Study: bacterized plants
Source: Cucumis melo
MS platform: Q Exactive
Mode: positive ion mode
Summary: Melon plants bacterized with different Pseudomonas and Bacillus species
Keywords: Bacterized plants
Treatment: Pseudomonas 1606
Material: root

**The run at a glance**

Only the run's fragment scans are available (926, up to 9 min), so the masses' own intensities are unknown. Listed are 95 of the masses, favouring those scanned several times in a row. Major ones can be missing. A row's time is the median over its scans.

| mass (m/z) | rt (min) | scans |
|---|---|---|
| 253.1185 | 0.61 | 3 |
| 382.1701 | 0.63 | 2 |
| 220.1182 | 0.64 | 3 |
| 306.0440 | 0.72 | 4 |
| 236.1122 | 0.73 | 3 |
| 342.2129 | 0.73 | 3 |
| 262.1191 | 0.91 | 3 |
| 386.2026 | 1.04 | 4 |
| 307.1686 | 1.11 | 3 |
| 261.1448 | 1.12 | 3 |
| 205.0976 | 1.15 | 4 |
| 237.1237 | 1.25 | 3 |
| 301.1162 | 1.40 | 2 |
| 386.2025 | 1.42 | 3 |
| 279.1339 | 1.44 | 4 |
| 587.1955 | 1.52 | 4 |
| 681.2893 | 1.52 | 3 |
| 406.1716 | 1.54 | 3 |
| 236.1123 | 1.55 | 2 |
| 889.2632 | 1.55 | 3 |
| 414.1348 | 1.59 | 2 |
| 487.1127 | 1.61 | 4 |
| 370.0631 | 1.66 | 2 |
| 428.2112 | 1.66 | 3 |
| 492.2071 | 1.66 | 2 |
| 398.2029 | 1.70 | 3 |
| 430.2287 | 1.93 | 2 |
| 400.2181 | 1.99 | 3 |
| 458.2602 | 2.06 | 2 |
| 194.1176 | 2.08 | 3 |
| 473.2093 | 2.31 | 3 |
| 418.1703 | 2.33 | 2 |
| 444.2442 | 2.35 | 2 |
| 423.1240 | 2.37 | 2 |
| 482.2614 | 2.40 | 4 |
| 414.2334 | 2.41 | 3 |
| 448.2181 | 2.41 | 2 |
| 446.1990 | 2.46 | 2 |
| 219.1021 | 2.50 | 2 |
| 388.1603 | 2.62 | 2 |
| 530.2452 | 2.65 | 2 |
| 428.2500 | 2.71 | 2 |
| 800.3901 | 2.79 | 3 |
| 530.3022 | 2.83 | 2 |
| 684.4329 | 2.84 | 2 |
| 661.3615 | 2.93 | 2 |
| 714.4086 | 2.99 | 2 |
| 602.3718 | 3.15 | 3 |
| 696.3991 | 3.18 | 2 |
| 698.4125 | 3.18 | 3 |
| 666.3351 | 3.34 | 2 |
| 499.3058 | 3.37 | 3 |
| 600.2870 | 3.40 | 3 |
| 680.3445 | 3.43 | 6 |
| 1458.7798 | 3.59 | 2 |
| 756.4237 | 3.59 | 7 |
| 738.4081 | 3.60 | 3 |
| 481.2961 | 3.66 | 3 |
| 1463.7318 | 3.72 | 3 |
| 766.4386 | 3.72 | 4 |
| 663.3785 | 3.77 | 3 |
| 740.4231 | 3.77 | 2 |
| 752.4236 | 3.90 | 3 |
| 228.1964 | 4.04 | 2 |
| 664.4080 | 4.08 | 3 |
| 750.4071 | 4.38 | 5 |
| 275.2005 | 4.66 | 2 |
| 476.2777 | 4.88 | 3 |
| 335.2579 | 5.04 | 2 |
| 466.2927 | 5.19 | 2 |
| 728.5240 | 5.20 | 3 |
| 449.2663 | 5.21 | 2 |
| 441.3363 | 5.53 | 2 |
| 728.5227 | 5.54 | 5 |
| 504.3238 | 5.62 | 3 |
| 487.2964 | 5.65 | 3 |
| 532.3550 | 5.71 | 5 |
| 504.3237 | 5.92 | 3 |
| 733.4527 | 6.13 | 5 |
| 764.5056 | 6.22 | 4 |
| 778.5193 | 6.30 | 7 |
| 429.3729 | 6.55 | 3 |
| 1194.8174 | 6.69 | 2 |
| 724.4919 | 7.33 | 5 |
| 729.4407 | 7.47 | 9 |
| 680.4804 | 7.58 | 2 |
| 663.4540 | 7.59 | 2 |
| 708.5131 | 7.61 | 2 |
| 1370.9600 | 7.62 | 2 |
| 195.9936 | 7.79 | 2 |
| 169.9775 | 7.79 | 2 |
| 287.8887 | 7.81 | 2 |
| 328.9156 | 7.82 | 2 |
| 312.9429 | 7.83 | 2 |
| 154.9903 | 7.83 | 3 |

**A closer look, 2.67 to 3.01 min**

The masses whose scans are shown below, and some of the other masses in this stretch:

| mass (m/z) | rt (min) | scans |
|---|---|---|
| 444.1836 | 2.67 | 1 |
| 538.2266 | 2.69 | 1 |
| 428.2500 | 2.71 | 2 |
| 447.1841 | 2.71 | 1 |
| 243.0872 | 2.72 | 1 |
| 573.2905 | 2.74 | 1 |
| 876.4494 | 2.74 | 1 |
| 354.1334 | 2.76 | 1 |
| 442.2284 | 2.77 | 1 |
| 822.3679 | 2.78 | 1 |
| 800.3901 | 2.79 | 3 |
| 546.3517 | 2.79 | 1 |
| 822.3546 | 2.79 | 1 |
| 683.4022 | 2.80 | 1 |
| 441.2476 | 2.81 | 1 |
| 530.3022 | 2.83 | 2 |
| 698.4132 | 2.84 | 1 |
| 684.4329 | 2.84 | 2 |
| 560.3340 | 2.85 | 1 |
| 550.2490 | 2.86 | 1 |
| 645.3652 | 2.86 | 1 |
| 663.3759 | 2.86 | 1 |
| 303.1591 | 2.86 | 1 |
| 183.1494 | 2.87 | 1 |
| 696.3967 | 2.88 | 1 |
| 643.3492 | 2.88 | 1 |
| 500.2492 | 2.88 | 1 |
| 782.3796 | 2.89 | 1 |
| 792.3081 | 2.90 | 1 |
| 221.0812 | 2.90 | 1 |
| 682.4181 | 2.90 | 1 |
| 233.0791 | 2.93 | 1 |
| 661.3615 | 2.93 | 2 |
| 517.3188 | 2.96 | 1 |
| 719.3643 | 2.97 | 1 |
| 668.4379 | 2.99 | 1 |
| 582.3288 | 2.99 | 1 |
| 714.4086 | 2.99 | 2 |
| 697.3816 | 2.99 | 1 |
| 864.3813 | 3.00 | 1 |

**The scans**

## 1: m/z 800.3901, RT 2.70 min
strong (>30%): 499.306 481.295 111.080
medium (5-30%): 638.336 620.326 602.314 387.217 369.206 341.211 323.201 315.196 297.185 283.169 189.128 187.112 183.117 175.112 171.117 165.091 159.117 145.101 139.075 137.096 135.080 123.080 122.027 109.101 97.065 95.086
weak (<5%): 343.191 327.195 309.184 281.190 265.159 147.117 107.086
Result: Ion C39H62NO14S+, likely [M+H]+ of C39H61NO14S; structure open. Estimated probability 0.76.
Ranked candidates for C39H61NO14S [M+H]+:
CC1(C)C(=O)C(OC2OC(CO)C(O)C(O)C2O)CC2C1=CCC1C2(C)C(=O)CC2(C)C(C(C)(O)C(=O)CC(SCC(N)C(=O)O)C(C)(C)O)C(O)CC12C (in silico), p=0.14
something else, p=0.86
Peaks:
m/z 638.336 C33H52NO9S+
m/z 620.326 C33H50NO8S+
m/z 369.206 C23H29O4+
m/z 343.191 C21H27O4+
m/z 341.211 C22H29O3+
m/z 327.195 C21H27O3+
m/z 323.201 C22H27O2+
m/z 315.196 C20H27O3+
m/z 309.184 C21H25O2+
m/z 297.185 C20H25O2+
m/z 283.169 C19H23O2+
m/z 281.190 C20H25O+
m/z 265.159 C19H21O+
m/z 189.128 C13H17O+
m/z 187.112 C13H15O+
m/z 183.117 C14H15+
m/z 175.112 C12H15O+
m/z 171.117 C13H15+
m/z 165.091 C10H13O2+
m/z 159.117 C12H15+
m/z 147.117 C11H15+
m/z 145.101 C11H13+
m/z 139.075 C8H11O2+
m/z 137.096 C9H13O+
m/z 135.080 C9H11O+
m/z 123.080 C8H11O+
m/z 122.027 C3H8NO2S+
m/z 111.080 C7H11O+
m/z 109.101 C8H13+
m/z 107.086 C8H11+
m/z 97.065 C6H9O+
m/z 95.086 C7H11+

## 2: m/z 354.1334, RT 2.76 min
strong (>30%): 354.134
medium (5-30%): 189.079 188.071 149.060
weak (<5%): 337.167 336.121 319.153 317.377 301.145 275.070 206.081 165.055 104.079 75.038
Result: The ion is C20H20NO5+. Estimated probability 1.00. Class: Amaryllidaceae alkaloids.
Peaks:
m/z 354.134 precursor
m/z 336.121 C20H18NO4+
m/z 275.070 C18H11O3+
m/z 206.081 C11H12NO3+
m/z 189.079 C11H11NO2+•
m/z 188.071 C11H10NO2+
m/z 165.055 C9H9O3+
m/z 149.060 C9H9O2+

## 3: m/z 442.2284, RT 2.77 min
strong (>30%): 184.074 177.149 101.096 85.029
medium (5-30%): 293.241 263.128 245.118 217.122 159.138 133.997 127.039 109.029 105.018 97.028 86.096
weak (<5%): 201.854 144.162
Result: Small ions: 105.018 C3H5O4+, 86.096 C5H12N+, 85.029 C4H5O2+. Formula: undetermined. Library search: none.

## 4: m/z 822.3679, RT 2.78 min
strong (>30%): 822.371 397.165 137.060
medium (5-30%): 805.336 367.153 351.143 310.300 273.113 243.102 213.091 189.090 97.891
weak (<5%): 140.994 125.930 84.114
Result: Appears at about the same time as scan 1, and the two masses fit one molecule, C39H61NO14S, as [M+H]+ there and [M+Na]+ here. So this ion is probably C39H61NNaO14S+.
Peaks:
m/z 822.371 precursor
m/z 189.090 C10H14NaO2+
m/z 137.060 C8H9O2+

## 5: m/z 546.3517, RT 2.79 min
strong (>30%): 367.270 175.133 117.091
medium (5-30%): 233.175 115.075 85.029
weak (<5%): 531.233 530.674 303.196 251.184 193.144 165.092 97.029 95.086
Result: Ion C24H52NO12+, likely [M+NH4]+ of C24H48O12; structure open. Estimated probability 0.93.
Ranked candidates for C24H48O12 [M+NH4]+:
CC(CO)OCC(C)OCC(C)OCC(C)OCC(C)OCC(C)OC1OC(CO)C(O)C(O)C1O (in silico), p=0.08
CC(O)COC(C)COC(C)COC(C)COC(C)COC(C)COC1OC(CO)C(O)C(O)C1O (in silico), p=0.08
something else, p=0.84
Peaks:
m/z 367.270 C18H39O7+
m/z 251.184 C12H27O5+
m/z 233.175 C12H25O4+
m/z 175.133 C9H19O3+
m/z 117.091 C6H13O2+
m/z 115.075 C6H11O2+
m/z 85.029 C4H5O2+

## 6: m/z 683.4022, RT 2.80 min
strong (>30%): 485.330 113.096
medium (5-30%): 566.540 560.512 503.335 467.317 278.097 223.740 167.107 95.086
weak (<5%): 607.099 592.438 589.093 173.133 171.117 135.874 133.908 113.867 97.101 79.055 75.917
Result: Ion C36H59O12+, likely [M+H]+ of C36H58O12; structure open. Estimated probability 0.93.
Peaks:
m/z 503.335 C30H47O6+
m/z 485.330 C23H49O10+
m/z 173.133 C13H17+
m/z 171.117 C13H15+
m/z 167.107 C10H15O2+
m/z 113.096 C7H13O+
m/z 97.101 C7H13+
m/z 95.086 C7H11+
m/z 79.055 C6H7+

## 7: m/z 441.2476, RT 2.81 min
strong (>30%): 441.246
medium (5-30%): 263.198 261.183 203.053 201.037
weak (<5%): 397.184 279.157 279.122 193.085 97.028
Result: Ion C21H38NaO8+, likely [M+Na]+ of C21H38O8; structure open. Estimated probability 0.99.
Peaks:
m/z 441.246 precursor
m/z 397.184 C18H30NaO8+
m/z 279.157 C14H24NaO4+
m/z 279.122 C13H20NaO5+
m/z 263.198 C15H28NaO2+
m/z 261.183 C15H26NaO2+
m/z 203.053 C6H12NaO6+
m/z 201.037 C6H10NaO6+
m/z 97.028 C5H5O2+

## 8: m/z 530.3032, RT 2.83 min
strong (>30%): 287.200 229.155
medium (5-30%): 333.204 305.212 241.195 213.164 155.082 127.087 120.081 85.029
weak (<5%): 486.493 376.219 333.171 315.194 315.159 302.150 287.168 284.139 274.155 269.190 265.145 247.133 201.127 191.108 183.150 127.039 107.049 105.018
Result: Small ions: 120.081 C8H10N+, 85.029 C4H5O2+. Formula: undetermined. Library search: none.

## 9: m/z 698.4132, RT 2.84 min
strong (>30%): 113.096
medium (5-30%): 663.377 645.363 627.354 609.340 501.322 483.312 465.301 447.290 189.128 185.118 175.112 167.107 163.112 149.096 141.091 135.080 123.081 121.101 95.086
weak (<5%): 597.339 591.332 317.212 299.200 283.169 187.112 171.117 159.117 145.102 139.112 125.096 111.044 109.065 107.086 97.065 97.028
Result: Ion C36H60NO12+, likely [M+NH4]+ of C36H56O12; structure open. Estimated probability 0.95.
Ranked candidates for C36H56O12 [M+NH4]+:
CC(C)(O)CCC(=O)C(C)(O)C1C(O)CC2(C)C3CC=C4C(CC(OC5OC(CO)C(O)C(O)C5O)C(=O)C4(C)C)C3(C)C(=O)CC12C, p=0.13
something else, p=0.87
Peaks:
m/z 663.377 C36H55O11+
m/z 645.363 C36H53O10+
m/z 627.354 C36H51O9+
m/z 609.340 C36H49O8+
m/z 501.322 C30H45O6+
m/z 299.200 C20H27O2+
m/z 189.128 C13H17O+
m/z 187.112 C13H15O+
m/z 185.118 C10H17O3+
m/z 175.112 C12H15O+
m/z 167.107 C10H15O2+
m/z 163.112 C11H15O+
m/z 159.117 C12H15+
m/z 149.096 C10H13O+
m/z 141.091 C8H13O2+
m/z 135.080 C9H11O+
m/z 123.081 C8H11O+
m/z 121.101 C9H13+
m/z 113.096 C7H13O+
m/z 111.044 C6H7O2+
m/z 107.086 C8H11+
m/z 95.086 C7H11+

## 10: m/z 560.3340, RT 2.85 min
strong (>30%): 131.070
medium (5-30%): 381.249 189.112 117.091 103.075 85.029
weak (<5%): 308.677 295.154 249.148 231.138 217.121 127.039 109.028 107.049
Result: Small ions: 85.029 C4H5O2+. Ranked ion formulas (unconfirmed): C28H51NO8P+ 0.20. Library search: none.

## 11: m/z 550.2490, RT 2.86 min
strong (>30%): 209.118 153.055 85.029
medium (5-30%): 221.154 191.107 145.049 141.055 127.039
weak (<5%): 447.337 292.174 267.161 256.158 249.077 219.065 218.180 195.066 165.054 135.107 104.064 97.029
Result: Ion C24H40NO13+, likely [M+NH4]+ of C24H36O13; structure open. Estimated probability 0.99. Class: Organooxygen compounds.
Peaks:
m/z 267.161 C15H23O4+
m/z 221.154 C14H21O2+
m/z 219.065 C12H11O4+
m/z 209.118 C12H17O3+
m/z 191.107 C12H15O2+
m/z 153.055 C8H9O3+
m/z 145.049 C6H9O4+
m/z 141.055 C7H9O3+
m/z 127.039 C6H7O3+
m/z 97.029 C5H5O2+
m/z 85.029 C4H5O2+

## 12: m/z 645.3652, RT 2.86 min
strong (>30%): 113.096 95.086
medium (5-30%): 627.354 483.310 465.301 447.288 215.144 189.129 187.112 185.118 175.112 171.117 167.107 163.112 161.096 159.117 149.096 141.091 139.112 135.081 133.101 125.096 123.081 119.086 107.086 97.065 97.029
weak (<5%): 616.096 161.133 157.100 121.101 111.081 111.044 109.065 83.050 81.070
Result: Elutes with scan 9, and together they fit one molecule, C36H56O12, as [M+NH4]+ there and [M+H-2H2O]+ here. That would make the ion C36H53O10+.
Peaks:
m/z 627.354 C36H51O9+
m/z 483.310 C30H43O5+
m/z 465.301 C30H41O4+
m/z 447.288 C30H39O3+
m/z 215.144 C15H19O+
m/z 189.129 C13H17O+
m/z 187.112 C13H15O+
m/z 185.118 C10H17O3+
m/z 175.112 C12H15O+
m/z 171.117 C13H15+
m/z 167.107 C10H15O2+
m/z 163.112 C11H15O+
m/z 161.133 C12H17+
m/z 161.096 C11H13O+
m/z 159.117 C12H15+
m/z 149.096 C10H13O+
m/z 141.091 C8H13O2+
m/z 139.112 C9H15O+
m/z 135.081 C9H11O+
m/z 133.101 C10H13+
m/z 125.096 C8H13O+
m/z 123.081 C8H11O+
m/z 121.101 C9H13+
m/z 119.086 C9H11+
m/z 113.096 C7H13O+
m/z 111.044 C6H7O2+
m/z 109.065 C7H9O+
m/z 107.086 C8H11+
m/z 97.065 C6H9O+
m/z 97.029 C5H5O2+
m/z 95.086 C7H11+
m/z 83.050 C5H7O+
m/z 81.070 C6H9+

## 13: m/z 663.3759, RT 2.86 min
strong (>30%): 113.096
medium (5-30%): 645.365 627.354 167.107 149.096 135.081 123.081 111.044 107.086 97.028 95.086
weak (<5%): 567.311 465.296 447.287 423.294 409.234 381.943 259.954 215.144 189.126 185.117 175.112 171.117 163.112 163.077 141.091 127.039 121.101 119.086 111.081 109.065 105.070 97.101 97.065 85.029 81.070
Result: Comes out with scan 9, and the two masses fit one molecule, C36H56O12, as [M+NH4]+ there and [M+H-H2O]+ here. The ion is then C36H55O11+.
Peaks:
m/z 645.365 C36H53O10+
m/z 627.354 C36H51O9+
m/z 185.117 C10H17O3+
m/z 171.117 C13H15+
m/z 167.107 C10H15O2+
m/z 163.112 C11H15O+
m/z 149.096 C10H13O+
m/z 135.081 C9H11O+
m/z 123.081 C8H11O+
m/z 121.101 C9H13+
m/z 113.096 C7H13O+
m/z 111.044 C6H7O2+
m/z 107.086 C8H11+
m/z 97.028 C5H5O2+
m/z 95.086 C7H11+

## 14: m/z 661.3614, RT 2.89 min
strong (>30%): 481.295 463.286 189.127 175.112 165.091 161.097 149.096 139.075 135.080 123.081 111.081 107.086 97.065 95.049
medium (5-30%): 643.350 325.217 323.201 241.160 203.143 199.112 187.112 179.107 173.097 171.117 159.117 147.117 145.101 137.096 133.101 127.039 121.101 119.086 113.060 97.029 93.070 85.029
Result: The ion is C36H53O11+. Estimated probability 0.99. Class: Steroids and steroid derivatives.
Peaks:
m/z 643.350 C36H51O10+
m/z 481.295 C30H41O5+
m/z 463.286 C30H39O4+
m/z 325.217 C22H29O2+
m/z 323.201 C22H27O2+
m/z 241.160 C17H21O+
m/z 203.143 C14H19O+
m/z 199.112 C14H15O+
m/z 189.127 C13H17O+
m/z 187.112 C13H15O+
m/z 179.107 C11H15O2+
m/z 175.112 C12H15O+
m/z 173.097 C12H13O+
m/z 171.117 C13H15+
m/z 165.091 C10H13O2+
m/z 161.097 C11H13O+
m/z 159.117 C12H15+
m/z 149.096 C10H13O+
m/z 147.117 C11H15+
m/z 145.101 C11H13+
m/z 139.075 C8H11O2+
m/z 137.096 C9H13O+
m/z 135.080 C9H11O+
m/z 133.101 C10H13+
m/z 127.039 C6H7O3+
m/z 123.081 C8H11O+
m/z 121.101 C9H13+
m/z 119.086 C9H11+
m/z 113.060 C6H9O2+
m/z 111.081 C7H11O+
m/z 107.086 C8H11+
m/z 97.065 C6H9O+
m/z 97.029 C5H5O2+
m/z 95.049 C6H7O+
m/z 93.070 C7H9+
m/z 85.029 C4H5O2+

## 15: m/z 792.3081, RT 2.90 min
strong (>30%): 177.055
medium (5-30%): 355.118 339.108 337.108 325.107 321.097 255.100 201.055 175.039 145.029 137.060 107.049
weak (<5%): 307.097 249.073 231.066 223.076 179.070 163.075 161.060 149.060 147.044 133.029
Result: Ion formula probably C38H50NO17+. This ion alone may not settle the call. Estimated probability 0.72.
Peaks:
m/z 355.118 C20H19O6+
m/z 339.108 C16H19O8+
m/z 337.108 C20H17O5+
m/z 325.107 C19H17O5+
m/z 321.097 C16H17O7+
m/z 255.100 C16H15O3+
m/z 231.066 C13H11O4+
m/z 201.055 C12H9O3+
m/z 179.070 C10H11O3+
m/z 177.055 C10H9O3+
m/z 175.039 C10H7O3+
m/z 161.060 C10H9O2+
m/z 149.060 C9H9O2+
m/z 145.029 C9H5O2+
m/z 137.060 C8H9O2+
m/z 133.029 C8H5O2+
m/z 107.049 C7H7O+

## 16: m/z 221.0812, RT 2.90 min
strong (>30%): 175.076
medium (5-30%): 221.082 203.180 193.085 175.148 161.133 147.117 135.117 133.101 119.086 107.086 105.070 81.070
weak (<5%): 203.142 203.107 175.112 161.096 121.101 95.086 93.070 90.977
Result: Ion C12H13O4+, likely [M+H]+ of C12H12O4; structure open. Estimated probability 0.77.
Peaks:
m/z 221.082 precursor
m/z 193.085 C11H13O3+
m/z 175.076 C11H11O2+
m/z 133.101 C10H13+
m/z 119.086 C9H11+
m/z 107.086 C8H11+
m/z 105.070 C8H9+
m/z 81.070 C6H9+

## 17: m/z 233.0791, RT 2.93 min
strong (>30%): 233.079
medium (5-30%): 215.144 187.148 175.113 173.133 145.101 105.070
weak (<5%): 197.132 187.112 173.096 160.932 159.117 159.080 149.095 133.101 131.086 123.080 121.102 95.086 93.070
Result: Ion formula probably C11H14NaO4+. This scan alone may not settle the call.

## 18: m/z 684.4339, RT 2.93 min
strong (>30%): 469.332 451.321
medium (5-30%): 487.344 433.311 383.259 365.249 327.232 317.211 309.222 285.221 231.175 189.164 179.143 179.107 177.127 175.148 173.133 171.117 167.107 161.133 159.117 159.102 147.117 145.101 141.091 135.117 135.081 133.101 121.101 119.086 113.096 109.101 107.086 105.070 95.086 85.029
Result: Ion C36H62NO11+, likely [M+NH4]+ of C36H58O11; structure open. Some main peaks are unassigned, so the spectrum may be mixed.

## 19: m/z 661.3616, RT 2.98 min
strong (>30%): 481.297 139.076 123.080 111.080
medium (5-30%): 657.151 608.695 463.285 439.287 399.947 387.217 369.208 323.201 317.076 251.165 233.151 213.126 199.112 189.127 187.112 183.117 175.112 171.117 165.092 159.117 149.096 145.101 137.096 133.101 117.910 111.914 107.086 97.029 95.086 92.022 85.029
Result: The ion is C36H53O11+. Estimated probability 1.00. Class: Steroids and steroid derivatives.
Peaks:
m/z 481.297 C30H41O5+
m/z 463.285 C30H39O4+
m/z 439.287 C28H39O4+
m/z 387.217 C23H31O5+
m/z 369.208 C23H29O4+
m/z 323.201 C22H27O2+
m/z 251.165 C15H23O3+
m/z 213.126 C15H17O+
m/z 199.112 C14H15O+
m/z 189.127 C13H17O+
m/z 187.112 C13H15O+
m/z 183.117 C14H15+
m/z 175.112 C12H15O+
m/z 171.117 C13H15+
m/z 165.092 C10H13O2+
m/z 159.117 C12H15+
m/z 149.096 C10H13O+
m/z 145.101 C11H13+
m/z 139.076 C8H11O2+
m/z 137.096 C9H13O+
m/z 133.101 C10H13+
m/z 123.080 C8H11O+
m/z 111.080 C7H11O+
m/z 107.086 C8H11+
m/z 97.029 C5H5O2+
m/z 95.086 C7H11+
m/z 85.029 C4H5O2+

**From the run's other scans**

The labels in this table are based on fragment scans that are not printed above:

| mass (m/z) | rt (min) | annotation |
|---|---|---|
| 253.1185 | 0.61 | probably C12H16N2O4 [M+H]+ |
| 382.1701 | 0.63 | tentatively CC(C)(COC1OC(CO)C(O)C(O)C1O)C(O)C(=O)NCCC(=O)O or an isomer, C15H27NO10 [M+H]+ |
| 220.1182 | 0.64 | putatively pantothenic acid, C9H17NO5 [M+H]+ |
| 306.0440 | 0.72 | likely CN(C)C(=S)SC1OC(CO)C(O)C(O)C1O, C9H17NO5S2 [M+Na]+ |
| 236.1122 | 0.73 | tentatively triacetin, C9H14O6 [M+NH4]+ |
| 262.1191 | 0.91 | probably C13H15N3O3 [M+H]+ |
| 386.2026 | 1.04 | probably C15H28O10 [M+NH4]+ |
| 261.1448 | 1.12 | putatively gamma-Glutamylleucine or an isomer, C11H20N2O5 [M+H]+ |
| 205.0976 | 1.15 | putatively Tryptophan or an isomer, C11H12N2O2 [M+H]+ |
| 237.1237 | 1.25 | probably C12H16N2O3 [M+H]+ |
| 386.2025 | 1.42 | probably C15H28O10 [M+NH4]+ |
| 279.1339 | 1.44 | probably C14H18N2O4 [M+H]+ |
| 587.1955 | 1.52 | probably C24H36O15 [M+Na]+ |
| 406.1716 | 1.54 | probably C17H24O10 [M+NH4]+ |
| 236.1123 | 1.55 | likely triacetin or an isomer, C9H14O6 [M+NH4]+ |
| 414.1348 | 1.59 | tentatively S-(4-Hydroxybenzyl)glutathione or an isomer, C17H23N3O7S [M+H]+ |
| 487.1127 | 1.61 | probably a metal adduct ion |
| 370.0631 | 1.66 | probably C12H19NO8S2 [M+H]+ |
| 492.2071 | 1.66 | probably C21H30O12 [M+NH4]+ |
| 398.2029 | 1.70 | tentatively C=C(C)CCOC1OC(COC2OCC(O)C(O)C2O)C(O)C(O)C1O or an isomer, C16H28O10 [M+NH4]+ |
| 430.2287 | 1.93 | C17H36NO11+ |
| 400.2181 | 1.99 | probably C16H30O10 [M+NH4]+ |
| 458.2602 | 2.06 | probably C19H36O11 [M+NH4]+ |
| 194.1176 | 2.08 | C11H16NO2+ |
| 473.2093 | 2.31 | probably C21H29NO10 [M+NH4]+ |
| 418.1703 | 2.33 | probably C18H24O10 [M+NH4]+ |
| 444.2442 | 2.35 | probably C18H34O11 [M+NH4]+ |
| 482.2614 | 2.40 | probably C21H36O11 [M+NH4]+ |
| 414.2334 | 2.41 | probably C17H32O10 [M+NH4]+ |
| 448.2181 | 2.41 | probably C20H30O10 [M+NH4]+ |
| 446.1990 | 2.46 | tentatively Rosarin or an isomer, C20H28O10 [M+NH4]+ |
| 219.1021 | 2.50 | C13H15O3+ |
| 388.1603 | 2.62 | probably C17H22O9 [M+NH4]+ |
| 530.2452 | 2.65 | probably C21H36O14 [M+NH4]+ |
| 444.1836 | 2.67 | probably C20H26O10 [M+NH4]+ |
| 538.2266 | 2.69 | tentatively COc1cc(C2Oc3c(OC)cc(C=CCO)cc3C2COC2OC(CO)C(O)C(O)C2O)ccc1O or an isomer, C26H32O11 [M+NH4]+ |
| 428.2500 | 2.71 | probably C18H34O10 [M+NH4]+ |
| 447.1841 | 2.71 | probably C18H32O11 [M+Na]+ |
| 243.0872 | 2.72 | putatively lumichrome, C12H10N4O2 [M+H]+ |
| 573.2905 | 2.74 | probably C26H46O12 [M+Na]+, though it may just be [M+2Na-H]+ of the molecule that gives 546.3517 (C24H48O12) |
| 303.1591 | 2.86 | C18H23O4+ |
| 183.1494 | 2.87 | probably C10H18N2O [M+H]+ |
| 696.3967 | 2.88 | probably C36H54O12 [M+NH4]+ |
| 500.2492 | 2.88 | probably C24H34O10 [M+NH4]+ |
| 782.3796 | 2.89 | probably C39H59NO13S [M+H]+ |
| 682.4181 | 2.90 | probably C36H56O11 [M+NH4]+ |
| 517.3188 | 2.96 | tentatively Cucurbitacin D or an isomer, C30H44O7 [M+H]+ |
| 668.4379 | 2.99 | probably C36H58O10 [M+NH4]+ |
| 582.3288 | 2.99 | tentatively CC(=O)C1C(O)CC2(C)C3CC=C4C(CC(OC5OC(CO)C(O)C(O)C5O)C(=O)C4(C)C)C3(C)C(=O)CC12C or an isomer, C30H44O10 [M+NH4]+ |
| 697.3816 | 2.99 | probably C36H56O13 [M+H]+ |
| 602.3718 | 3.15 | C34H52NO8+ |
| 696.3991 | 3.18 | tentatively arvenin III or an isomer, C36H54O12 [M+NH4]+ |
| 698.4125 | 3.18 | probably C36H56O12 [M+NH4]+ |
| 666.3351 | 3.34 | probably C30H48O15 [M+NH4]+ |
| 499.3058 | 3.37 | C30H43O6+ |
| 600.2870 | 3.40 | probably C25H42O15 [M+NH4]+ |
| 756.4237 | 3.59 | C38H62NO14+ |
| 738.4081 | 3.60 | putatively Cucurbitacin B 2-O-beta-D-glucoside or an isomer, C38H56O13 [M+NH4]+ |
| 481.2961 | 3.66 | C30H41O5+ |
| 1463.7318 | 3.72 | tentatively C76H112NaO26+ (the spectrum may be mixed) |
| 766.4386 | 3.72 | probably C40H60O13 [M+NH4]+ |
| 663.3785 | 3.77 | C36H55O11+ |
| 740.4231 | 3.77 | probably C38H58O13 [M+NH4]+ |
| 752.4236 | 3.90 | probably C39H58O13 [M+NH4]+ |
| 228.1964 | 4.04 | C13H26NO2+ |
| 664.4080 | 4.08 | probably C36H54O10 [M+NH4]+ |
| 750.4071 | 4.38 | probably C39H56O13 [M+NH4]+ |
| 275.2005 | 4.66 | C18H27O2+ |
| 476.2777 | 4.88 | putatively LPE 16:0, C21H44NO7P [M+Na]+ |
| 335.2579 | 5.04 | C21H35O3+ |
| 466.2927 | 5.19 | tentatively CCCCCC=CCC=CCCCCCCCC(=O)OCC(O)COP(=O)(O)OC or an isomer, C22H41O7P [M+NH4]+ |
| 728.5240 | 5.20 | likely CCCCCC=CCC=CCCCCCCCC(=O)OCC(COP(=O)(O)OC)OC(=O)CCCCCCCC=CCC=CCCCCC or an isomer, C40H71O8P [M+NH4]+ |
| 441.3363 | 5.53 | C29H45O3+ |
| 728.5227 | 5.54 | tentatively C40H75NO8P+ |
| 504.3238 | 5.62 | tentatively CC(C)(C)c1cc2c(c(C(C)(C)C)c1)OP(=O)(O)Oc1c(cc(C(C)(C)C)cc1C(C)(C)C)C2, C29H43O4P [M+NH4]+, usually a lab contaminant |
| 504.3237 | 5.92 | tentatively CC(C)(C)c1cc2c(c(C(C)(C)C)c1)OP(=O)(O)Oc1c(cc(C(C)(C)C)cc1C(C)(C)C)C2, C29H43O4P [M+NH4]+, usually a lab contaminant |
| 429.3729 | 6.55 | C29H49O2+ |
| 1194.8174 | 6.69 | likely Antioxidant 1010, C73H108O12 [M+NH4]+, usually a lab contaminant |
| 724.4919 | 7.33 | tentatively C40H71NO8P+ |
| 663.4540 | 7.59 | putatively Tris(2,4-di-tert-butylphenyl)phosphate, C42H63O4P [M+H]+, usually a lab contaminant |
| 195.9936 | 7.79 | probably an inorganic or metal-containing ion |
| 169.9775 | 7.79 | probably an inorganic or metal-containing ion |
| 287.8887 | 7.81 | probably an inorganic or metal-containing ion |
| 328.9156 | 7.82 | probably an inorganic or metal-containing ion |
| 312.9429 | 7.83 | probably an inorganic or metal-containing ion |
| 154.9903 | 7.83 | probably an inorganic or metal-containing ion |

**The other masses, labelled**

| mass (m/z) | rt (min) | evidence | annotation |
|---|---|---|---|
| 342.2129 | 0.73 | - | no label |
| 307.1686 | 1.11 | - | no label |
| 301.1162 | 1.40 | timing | probably [M+Na]+ of the molecule that gives 279.1339 (C14H18N2O4) |
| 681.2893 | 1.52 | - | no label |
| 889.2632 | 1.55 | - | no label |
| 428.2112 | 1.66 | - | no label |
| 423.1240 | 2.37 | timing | probably [M+Na]+ of the molecule that gives 418.1703 (C18H24O10) |
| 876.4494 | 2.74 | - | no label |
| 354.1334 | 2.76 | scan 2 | C20H20NO5+ |
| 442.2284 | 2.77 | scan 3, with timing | probably [M+NH4]+ of the molecule that gives 447.1841 (C18H32O11) |
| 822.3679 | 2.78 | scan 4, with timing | probably [M+Na]+ of the molecule that gives 800.3901 (C39H61NO14S) |
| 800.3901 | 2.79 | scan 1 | probably C39H61NO14S [M+H]+ |
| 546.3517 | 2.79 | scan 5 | probably C24H48O12 [M+NH4]+ |
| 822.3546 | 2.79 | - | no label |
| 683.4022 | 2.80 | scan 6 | probably C36H58O12 [M+H]+ |
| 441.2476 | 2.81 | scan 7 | probably C21H38O8 [M+Na]+ |
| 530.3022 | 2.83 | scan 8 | no label |
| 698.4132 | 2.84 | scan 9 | probably C36H56O12 [M+NH4]+ |
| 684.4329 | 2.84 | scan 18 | probably C36H58O11 [M+NH4]+ (the spectrum may be mixed) |
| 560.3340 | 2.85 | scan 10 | no label |
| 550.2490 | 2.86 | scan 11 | probably C24H36O13 [M+NH4]+ |
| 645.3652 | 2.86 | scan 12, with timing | probably [M+H-2H2O]+ of the molecule that gives 698.4132 (C36H56O12) |
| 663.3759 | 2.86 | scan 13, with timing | probably [M+H-H2O]+ of the molecule that gives 698.4132 (C36H56O12) |
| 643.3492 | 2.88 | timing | probably [M+H-2H2O]+ of the molecule that gives 696.3967 (C36H54O12) |
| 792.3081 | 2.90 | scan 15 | tentatively C38H50NO17+ |
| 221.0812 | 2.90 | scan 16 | probably C12H12O4 [M+H]+ |
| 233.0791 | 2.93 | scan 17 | tentatively C11H14NaO4+ |
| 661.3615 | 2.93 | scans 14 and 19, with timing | probably [M+H-H2O]+ of the molecule that gives 696.3967 (C36H54O12) |
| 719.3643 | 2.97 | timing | probably [M+Na]+ of the molecule that gives 697.3816 (C36H56O13) |
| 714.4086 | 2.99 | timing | probably [M+NH4]+ of the molecule that gives 697.3816 (C36H56O13) |
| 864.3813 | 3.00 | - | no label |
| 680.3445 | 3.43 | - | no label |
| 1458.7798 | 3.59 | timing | probably [2M+NH4]+ of the molecule that gives 738.4081 (putatively Cucurbitacin B 2-O-beta-D-glucoside or an isomer) |
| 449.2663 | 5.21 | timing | probably [M+H]+ of the molecule that gives 466.2927 (tentatively CCCCCC=CCC=CCCCCCCCC(=O)OCC(O)COP(=O)(O)OC or an isomer) |
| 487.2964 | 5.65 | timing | probably [M+H]+ of the molecule that gives 504.3238 (C29H43O4P), usually a lab contaminant |
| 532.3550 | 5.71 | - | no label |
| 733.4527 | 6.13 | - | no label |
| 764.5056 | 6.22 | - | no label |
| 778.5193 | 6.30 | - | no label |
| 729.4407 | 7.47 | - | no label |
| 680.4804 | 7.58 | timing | probably [M+NH4]+ of the molecule that gives 663.4540 (putatively Tris(2,4-di-tert-butylphenyl)phosphate), usually a lab contaminant |
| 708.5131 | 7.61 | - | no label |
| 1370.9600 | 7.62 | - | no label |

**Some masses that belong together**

- At 1.44 min, 2 masses probably come from one molecule, C14H18N2O4: 279.1339 [M+H]+ and 301.1162 [M+Na]+.
- At 2.33 min, 2 masses probably come from one molecule, C18H24O10: 418.1703 [M+NH4]+ and 423.1240 [M+Na]+.
- At 2.71 min, 2 masses probably come from one molecule, C18H32O11: 447.1841 [M+Na]+ and 442.2284 [M+NH4]+.
- At 2.79 min, 2 masses probably come from one molecule, C39H61NO14S: 800.3901 [M+H]+ and 822.3679 [M+Na]+.
- At 2.84 min, 3 masses probably come from one molecule, C36H56O12: 698.4132 [M+NH4]+, 663.3759 [M+H-H2O]+ and 645.3652 [M+H-2H2O]+.
- At 2.88 min, 3 masses probably come from one molecule, C36H54O12: 696.3967 [M+NH4]+, 661.3615 [M+H-H2O]+ and 643.3492 [M+H-2H2O]+.
- At 2.99 min, 3 masses probably come from one molecule, C36H56O13: 697.3816 [M+H]+, 719.3643 [M+Na]+ and 714.4086 [M+NH4]+.
- At 3.60 min, 2 masses probably come from one molecule, putatively Cucurbitacin B 2-O-beta-D-glucoside or an isomer (C38H56O13): 738.4081 [M+NH4]+ and 1458.7798 [2M+NH4]+.
- At 5.19 min, 2 masses probably come from one molecule, tentatively CCCCCC=CCC=CCCCCCCCC(=O)OCC(O)COP(=O)(O)OC or an isomer (C22H41O7P): 466.2927 [M+NH4]+ and 449.2663 [M+H]+.
- At 5.62 min, 2 masses probably come from one molecule, tentatively CC(C)(C)c1cc2c(c(C(C)(C)C)c1)OP(=O)(O)Oc1c(cc(C(C)(C)C)cc1C(C)(C)C)C2 (C29H43O4P), usually a lab contaminant: 504.3238 [M+NH4]+ and 487.2964 [M+H]+.
- At 7.59 min, 2 masses probably come from one molecule, putatively Tris(2,4-di-tert-butylphenyl)phosphate (C42H63O4P), usually a lab contaminant: 663.4540 [M+H]+ and 680.4804 [M+NH4]+.